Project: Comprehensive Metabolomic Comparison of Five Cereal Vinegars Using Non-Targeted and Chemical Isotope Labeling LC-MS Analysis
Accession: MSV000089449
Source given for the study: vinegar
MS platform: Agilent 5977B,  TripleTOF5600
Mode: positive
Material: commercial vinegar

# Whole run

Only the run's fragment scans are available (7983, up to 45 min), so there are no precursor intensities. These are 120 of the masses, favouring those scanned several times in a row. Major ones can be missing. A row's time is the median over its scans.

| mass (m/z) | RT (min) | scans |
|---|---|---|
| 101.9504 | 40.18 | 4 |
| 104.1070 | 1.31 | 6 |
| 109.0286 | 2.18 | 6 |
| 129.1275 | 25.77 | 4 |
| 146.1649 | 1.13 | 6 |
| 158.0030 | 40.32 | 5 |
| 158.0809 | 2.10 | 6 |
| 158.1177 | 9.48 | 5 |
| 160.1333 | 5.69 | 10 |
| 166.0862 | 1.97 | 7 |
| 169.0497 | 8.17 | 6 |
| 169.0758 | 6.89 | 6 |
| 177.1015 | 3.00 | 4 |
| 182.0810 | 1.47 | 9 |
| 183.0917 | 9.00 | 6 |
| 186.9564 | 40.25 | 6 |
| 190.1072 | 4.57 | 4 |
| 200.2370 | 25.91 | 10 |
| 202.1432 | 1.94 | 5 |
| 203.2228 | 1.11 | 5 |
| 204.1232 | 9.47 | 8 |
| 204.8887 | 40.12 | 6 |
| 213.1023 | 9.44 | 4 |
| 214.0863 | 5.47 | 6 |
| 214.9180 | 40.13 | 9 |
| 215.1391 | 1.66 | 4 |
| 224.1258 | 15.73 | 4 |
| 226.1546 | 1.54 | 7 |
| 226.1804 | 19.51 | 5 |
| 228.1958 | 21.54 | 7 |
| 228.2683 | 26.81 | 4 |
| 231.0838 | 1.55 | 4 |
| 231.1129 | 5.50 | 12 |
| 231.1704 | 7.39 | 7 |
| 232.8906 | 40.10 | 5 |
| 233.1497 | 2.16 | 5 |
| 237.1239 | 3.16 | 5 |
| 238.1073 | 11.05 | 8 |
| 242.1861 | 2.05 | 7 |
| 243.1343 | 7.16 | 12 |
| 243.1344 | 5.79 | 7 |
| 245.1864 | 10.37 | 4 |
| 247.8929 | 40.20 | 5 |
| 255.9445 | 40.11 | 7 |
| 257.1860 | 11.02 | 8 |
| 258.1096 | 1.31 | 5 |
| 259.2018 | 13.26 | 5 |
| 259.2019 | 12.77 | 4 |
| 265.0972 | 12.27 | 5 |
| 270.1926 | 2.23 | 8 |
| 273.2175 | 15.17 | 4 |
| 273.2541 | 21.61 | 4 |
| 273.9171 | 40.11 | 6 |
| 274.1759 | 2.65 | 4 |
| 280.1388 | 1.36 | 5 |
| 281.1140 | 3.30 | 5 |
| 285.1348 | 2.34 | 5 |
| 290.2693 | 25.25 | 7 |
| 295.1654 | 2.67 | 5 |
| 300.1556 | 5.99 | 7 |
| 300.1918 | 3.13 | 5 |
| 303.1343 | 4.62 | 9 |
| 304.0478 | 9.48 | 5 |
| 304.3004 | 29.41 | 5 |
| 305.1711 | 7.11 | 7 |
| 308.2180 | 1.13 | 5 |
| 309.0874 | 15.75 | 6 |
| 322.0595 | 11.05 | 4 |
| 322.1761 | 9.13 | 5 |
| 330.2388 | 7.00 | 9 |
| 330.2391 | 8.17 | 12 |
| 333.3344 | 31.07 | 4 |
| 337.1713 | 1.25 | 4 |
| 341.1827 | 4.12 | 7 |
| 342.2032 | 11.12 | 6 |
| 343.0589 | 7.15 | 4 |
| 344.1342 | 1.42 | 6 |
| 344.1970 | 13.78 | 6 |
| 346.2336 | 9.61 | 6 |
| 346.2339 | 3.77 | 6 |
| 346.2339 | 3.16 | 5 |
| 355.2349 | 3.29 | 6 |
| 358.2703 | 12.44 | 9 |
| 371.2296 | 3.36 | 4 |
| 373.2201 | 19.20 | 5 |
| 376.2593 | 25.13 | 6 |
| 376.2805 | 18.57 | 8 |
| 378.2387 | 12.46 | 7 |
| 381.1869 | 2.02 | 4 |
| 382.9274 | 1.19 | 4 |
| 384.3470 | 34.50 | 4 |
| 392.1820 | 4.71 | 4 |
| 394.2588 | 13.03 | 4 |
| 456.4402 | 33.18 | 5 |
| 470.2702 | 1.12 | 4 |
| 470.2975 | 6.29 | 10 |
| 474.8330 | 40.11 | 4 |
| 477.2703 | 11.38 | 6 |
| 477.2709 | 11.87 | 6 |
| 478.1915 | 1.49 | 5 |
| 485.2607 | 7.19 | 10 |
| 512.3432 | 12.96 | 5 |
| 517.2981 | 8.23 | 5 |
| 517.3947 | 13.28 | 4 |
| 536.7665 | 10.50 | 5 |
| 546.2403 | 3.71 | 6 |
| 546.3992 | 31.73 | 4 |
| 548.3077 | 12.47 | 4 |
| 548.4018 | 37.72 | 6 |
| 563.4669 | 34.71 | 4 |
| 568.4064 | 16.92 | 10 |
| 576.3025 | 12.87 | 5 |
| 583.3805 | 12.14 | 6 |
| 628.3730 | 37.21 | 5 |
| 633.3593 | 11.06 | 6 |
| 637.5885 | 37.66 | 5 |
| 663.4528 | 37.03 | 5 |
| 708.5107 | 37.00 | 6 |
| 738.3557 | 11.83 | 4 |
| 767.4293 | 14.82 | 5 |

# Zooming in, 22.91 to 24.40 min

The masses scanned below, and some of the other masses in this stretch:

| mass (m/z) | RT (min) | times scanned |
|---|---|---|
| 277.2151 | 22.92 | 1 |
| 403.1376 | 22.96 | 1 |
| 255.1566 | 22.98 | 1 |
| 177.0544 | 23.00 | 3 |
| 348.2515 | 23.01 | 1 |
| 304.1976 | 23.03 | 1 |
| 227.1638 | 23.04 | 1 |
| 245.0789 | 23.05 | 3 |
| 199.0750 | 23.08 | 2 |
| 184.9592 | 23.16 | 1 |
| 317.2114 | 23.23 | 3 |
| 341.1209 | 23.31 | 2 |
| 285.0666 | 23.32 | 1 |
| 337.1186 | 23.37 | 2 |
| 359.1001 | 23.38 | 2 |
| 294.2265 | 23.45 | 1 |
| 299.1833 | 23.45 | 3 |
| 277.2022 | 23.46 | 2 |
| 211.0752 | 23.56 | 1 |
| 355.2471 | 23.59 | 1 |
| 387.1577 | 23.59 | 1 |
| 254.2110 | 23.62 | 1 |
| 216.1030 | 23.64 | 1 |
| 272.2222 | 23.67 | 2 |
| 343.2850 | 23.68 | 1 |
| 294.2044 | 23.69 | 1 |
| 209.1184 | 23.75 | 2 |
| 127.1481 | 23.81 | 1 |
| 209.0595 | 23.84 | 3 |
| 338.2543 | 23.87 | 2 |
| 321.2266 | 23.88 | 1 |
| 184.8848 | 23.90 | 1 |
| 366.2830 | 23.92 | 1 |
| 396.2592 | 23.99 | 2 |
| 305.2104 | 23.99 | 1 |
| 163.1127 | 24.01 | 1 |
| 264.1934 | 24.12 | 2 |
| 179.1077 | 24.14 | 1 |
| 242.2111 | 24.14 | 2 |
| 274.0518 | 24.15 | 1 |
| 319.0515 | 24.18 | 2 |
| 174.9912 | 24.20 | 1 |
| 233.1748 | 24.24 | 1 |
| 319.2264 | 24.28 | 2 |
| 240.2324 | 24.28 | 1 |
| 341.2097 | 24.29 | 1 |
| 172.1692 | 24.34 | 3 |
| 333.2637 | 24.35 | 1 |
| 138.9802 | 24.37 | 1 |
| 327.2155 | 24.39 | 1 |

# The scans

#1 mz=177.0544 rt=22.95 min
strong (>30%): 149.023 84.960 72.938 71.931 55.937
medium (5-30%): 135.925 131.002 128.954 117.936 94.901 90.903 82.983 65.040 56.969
Ion formula probably C10H9O3+. Much of the strong signal is not assigned to this ion.

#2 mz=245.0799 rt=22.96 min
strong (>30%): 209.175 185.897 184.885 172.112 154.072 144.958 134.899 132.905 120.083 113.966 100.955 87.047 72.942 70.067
No annotation.

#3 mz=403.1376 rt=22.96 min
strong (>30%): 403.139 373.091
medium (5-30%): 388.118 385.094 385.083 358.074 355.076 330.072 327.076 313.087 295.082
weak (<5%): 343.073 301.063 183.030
C21H23O8+; most likely C21H22O8 as [M+H]+. No structure assigned. Estimated probability 0.96. Likely class: Flavonoids.
Possible structures for C21H22O8 [M+H]+ (probability): 0.10 Nobiletin, COc1ccc(-c2cc(=O)c3c(OC)c(OC)c(OC)c(OC)c3o2)cc1OC; 0.06 COc1ccc(OC)c(-c2cc(=O)c3c(OC)c(OC)c(OC)c(OC)c3o2)c1; 0.05 Hexamethylquercetagetin, COc1ccc(-c2oc3cc(OC)c(OC)c(OC)c3c(=O)c2OC)cc1OC; 0.79 other
Fragment ions: m/z 183.030 C8H7O5+; m/z 295.082 C14H15O7+; m/z 313.087 C21H13O3+; m/z 373.091 C19H17O8+; m/z 388.118 C20H20O8+•; m/z 403.139 C21H23O8+ (precursor)

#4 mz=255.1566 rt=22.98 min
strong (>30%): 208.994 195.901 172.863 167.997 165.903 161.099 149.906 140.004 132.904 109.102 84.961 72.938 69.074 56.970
Unassigned.

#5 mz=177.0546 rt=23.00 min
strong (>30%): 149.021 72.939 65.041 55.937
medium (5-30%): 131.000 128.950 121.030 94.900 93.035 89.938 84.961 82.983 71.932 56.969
Ion formula probably C10H9O3+. This spectrum alone may not be enough to confirm it. Much of the strong signal is not assigned to this ion.

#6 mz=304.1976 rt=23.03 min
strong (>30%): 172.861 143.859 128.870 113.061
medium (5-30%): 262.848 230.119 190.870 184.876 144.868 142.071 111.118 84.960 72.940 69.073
By mass alone: 113.061 C6H9O2+.

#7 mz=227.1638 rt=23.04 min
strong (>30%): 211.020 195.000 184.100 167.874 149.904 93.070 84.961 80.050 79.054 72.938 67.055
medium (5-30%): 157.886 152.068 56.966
Ion formula probably C13H23O3+. Much of the strong signal is not assigned to this ion.

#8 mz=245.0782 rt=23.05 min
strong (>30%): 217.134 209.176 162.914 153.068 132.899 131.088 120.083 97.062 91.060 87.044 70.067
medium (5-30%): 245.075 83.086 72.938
By mass alone: 87.044 C4H7O2+, 83.086 C6H11+.

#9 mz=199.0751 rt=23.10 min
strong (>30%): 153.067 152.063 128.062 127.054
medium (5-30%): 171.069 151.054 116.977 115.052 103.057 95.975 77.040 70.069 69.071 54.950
C13H11O2+; most likely C13H10O2 as [M+H]+. No structure assigned. A better scan would help confirm this. Estimated probability 0.89.
Fragment ions: m/z 127.054 C10H7+; m/z 128.062 C10H8+•; m/z 151.054 C12H7+; m/z 152.063 C12H8+•

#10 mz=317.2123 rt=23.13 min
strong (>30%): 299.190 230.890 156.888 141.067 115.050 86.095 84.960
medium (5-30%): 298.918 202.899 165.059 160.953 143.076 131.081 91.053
By mass alone: 115.050 C4H7N2O2+.

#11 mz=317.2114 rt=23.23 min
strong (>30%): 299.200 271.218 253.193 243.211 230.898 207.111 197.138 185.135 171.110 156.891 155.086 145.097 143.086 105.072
The ion is C20H29O3+. Much of the strong signal is not assigned to this ion.

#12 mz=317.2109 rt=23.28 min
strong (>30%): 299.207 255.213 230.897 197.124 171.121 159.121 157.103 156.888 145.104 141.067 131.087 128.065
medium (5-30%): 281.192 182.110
C20H29O3+; most likely C20H28O3 as [M+H]+. No structure assigned. Much of the strong signal is not assigned to this ion.

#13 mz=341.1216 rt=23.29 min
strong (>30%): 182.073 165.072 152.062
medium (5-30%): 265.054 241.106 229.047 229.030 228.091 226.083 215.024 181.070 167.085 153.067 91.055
By mass alone: 91.055 C7H7+. Often a marker: 91.055 (benzyl or tropylium); isomers are possible.

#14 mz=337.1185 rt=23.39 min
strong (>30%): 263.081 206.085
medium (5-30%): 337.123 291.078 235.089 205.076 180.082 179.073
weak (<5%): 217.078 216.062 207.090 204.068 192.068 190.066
Likely metal adduct ion. Estimated probability 0.51.

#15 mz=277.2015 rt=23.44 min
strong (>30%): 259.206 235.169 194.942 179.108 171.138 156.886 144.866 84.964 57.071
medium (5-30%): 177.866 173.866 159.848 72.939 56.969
No confident match or formula.

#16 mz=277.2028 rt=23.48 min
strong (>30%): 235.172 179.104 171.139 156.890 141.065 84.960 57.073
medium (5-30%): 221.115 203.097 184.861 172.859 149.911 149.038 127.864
By mass alone: 171.139 C10H19O2+.

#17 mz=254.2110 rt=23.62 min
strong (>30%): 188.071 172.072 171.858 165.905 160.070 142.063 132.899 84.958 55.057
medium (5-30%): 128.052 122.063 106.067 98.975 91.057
Ion formula probably C15H28NO2+. Much of the strong signal is not assigned to this ion.

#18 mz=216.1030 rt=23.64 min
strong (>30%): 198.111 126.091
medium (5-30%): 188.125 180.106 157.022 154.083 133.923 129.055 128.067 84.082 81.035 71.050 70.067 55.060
By mass alone: 84.082 C5H10N+, 71.050 C4H7O+.

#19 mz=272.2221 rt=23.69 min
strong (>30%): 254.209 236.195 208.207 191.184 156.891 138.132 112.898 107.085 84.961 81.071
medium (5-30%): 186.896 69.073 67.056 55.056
The ion is C15H30NO3+. Much of the strong signal is not assigned to this ion.

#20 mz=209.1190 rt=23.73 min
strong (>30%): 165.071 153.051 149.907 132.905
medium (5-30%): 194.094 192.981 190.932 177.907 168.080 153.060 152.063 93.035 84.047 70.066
Not annotated.

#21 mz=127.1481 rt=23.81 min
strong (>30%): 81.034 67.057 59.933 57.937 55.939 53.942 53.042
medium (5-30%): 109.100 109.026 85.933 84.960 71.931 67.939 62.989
No confident match or formula.

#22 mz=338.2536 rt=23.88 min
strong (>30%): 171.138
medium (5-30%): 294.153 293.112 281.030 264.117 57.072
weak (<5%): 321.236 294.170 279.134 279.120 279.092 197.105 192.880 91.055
C16H36NO6+; most likely C16H32O6 as [M+NH4]+. No structure assigned. A better scan would help confirm this. Estimated probability 0.91.
Possible structures for C16H32O6 [M+NH4]+ (probability): 0.06 2-[2-[2-(2-hydroxyethoxy)ethoxy]ethoxy]ethyl octanoate, CCCCCCCC(=O)OCCOCCOCCOCCO; 0.06 CCCCC(CC)C(=O)OCCOCCOCCOCCO; 0.03 CCCC(CCC)C(=O)OCCOCCOCCOCCO (in silico); 0.85 other
Fragment ions: m/z 171.138 C10H19O2+

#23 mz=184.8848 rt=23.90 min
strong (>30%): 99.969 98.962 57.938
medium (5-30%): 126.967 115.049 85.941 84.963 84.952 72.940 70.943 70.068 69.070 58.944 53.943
Likely inorganic or metal-containing ion. Estimated probability 0.80.

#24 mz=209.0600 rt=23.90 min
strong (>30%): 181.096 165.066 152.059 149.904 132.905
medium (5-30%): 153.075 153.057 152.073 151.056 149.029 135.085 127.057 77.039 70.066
By mass alone: 77.039 C6H5+, 70.066 C4H8N+. Often a marker: 70.066 (proline immonium); isomers are possible.

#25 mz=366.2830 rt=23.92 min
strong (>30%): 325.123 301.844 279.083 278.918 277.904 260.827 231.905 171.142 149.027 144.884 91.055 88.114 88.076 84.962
By mass alone: 91.055 C7H7+, 88.076 C4H10NO+. Often a marker: 91.055 (benzyl or tropylium); isomers are possible.

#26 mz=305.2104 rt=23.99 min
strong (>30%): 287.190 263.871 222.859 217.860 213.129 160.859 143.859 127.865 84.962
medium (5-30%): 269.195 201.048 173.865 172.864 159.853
Unassigned.

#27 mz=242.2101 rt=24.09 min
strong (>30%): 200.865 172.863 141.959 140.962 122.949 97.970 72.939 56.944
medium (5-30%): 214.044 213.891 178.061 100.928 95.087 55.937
Ion formula probably C14H28NO2+. A better scan would help confirm this. Much of the strong signal is not assigned to this ion.

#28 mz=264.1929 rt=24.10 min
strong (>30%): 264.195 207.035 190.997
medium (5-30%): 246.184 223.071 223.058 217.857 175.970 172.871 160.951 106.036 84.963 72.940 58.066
Ion formula probably C14H27NNaO2+. This ion alone may not settle the call. Much of the strong signal is not assigned to this ion.

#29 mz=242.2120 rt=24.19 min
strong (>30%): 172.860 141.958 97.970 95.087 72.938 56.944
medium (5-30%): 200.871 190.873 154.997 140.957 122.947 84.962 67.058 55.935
Ion formula probably C14H28NO2+. Much of the strong signal is not assigned to this ion.

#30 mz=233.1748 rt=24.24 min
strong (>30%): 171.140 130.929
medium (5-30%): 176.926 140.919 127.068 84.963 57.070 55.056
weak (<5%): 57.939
C12H25O4+; most likely C12H24O4 as [M+H]+. No structure assigned. Much of the strong signal is not assigned to this ion.

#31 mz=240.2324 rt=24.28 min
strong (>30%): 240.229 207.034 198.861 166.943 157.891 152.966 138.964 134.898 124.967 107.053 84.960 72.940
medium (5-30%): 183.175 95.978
No annotation.

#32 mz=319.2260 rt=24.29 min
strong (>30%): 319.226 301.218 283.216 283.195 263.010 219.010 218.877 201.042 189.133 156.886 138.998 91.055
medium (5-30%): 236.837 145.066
Ion formula probably C20H31O3+. Much of the strong signal is not assigned to this ion.

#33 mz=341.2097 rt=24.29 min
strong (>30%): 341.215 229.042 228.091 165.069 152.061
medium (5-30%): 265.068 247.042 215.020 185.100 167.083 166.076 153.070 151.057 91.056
Ion formula probably C20H30NaO3+. This ion alone may not settle the call.

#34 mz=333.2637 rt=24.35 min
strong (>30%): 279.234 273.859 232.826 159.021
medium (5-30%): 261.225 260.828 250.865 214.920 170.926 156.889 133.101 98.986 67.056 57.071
Ion formula probably C18H37O5+. Much of the strong signal is not assigned to this ion.

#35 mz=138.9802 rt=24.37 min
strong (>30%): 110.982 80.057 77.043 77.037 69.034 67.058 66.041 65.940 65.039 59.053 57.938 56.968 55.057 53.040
Not annotated.

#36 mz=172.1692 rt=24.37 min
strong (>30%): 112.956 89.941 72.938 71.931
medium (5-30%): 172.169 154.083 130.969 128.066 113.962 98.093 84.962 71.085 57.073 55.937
Ion formula probably C10H22NO+. This spectrum alone may not be enough to confirm it. Much of the strong signal is not assigned to this ion.

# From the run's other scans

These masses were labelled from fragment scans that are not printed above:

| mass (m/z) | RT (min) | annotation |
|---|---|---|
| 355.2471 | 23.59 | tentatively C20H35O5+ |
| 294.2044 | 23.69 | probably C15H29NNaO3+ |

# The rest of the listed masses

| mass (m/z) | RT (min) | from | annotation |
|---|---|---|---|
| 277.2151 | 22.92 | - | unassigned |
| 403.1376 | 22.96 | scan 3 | probably C21H22O8 [M+H]+ |
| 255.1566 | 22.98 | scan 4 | unassigned |
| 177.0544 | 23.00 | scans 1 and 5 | tentatively C10H9O3+ (the spectrum may be mixed) |
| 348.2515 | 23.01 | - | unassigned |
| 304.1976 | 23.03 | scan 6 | unassigned |
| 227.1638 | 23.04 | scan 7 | tentatively C13H23O3+ (the spectrum may be mixed) |
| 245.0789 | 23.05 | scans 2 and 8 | unassigned |
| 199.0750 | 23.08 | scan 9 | probably C13H10O2 [M+H]+ |
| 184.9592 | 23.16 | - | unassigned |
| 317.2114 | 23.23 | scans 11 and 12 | probably C20H28O3 [M+H]+ (the spectrum may be mixed) |
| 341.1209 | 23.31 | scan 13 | unassigned |
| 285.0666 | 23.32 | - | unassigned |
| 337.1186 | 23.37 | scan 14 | probably a metal adduct ion |
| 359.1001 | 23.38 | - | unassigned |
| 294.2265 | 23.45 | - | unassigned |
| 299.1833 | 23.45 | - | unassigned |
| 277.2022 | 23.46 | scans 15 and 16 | unassigned |
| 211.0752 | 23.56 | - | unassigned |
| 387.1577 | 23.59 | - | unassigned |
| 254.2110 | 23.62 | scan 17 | tentatively C15H28NO2+ (the spectrum may be mixed) |
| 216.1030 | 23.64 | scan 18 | unassigned |
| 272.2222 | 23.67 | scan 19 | probably C15H30NO3+ (the spectrum may be mixed) |
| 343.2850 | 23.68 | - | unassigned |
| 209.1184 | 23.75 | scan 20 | unassigned |
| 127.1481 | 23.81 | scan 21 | unassigned |
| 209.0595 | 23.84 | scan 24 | unassigned |
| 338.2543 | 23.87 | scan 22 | probably C16H32O6 [M+NH4]+ |
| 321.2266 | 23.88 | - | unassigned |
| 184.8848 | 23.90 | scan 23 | probably an inorganic or metal-containing ion |
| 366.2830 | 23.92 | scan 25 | unassigned |
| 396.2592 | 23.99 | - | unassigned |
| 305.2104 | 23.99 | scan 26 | unassigned |
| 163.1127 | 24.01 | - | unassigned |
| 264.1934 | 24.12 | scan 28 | tentatively C14H27NNaO2+ (the spectrum may be mixed) |
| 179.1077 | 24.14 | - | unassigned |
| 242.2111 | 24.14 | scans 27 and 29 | tentatively C14H28NO2+ (the spectrum may be mixed) |
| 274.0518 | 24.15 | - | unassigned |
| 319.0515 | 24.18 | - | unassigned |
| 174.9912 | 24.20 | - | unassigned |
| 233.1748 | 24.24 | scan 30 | probably C12H24O4 [M+H]+ (the spectrum may be mixed) |
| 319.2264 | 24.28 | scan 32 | tentatively C20H31O3+ (the spectrum may be mixed) |
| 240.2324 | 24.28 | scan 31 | unassigned |
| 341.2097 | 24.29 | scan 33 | tentatively C20H30NaO3+ |
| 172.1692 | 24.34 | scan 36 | tentatively C10H22NO+ (the spectrum may be mixed) |
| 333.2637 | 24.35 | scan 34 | tentatively C18H37O5+ (the spectrum may be mixed) |
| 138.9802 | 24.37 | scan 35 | unassigned |
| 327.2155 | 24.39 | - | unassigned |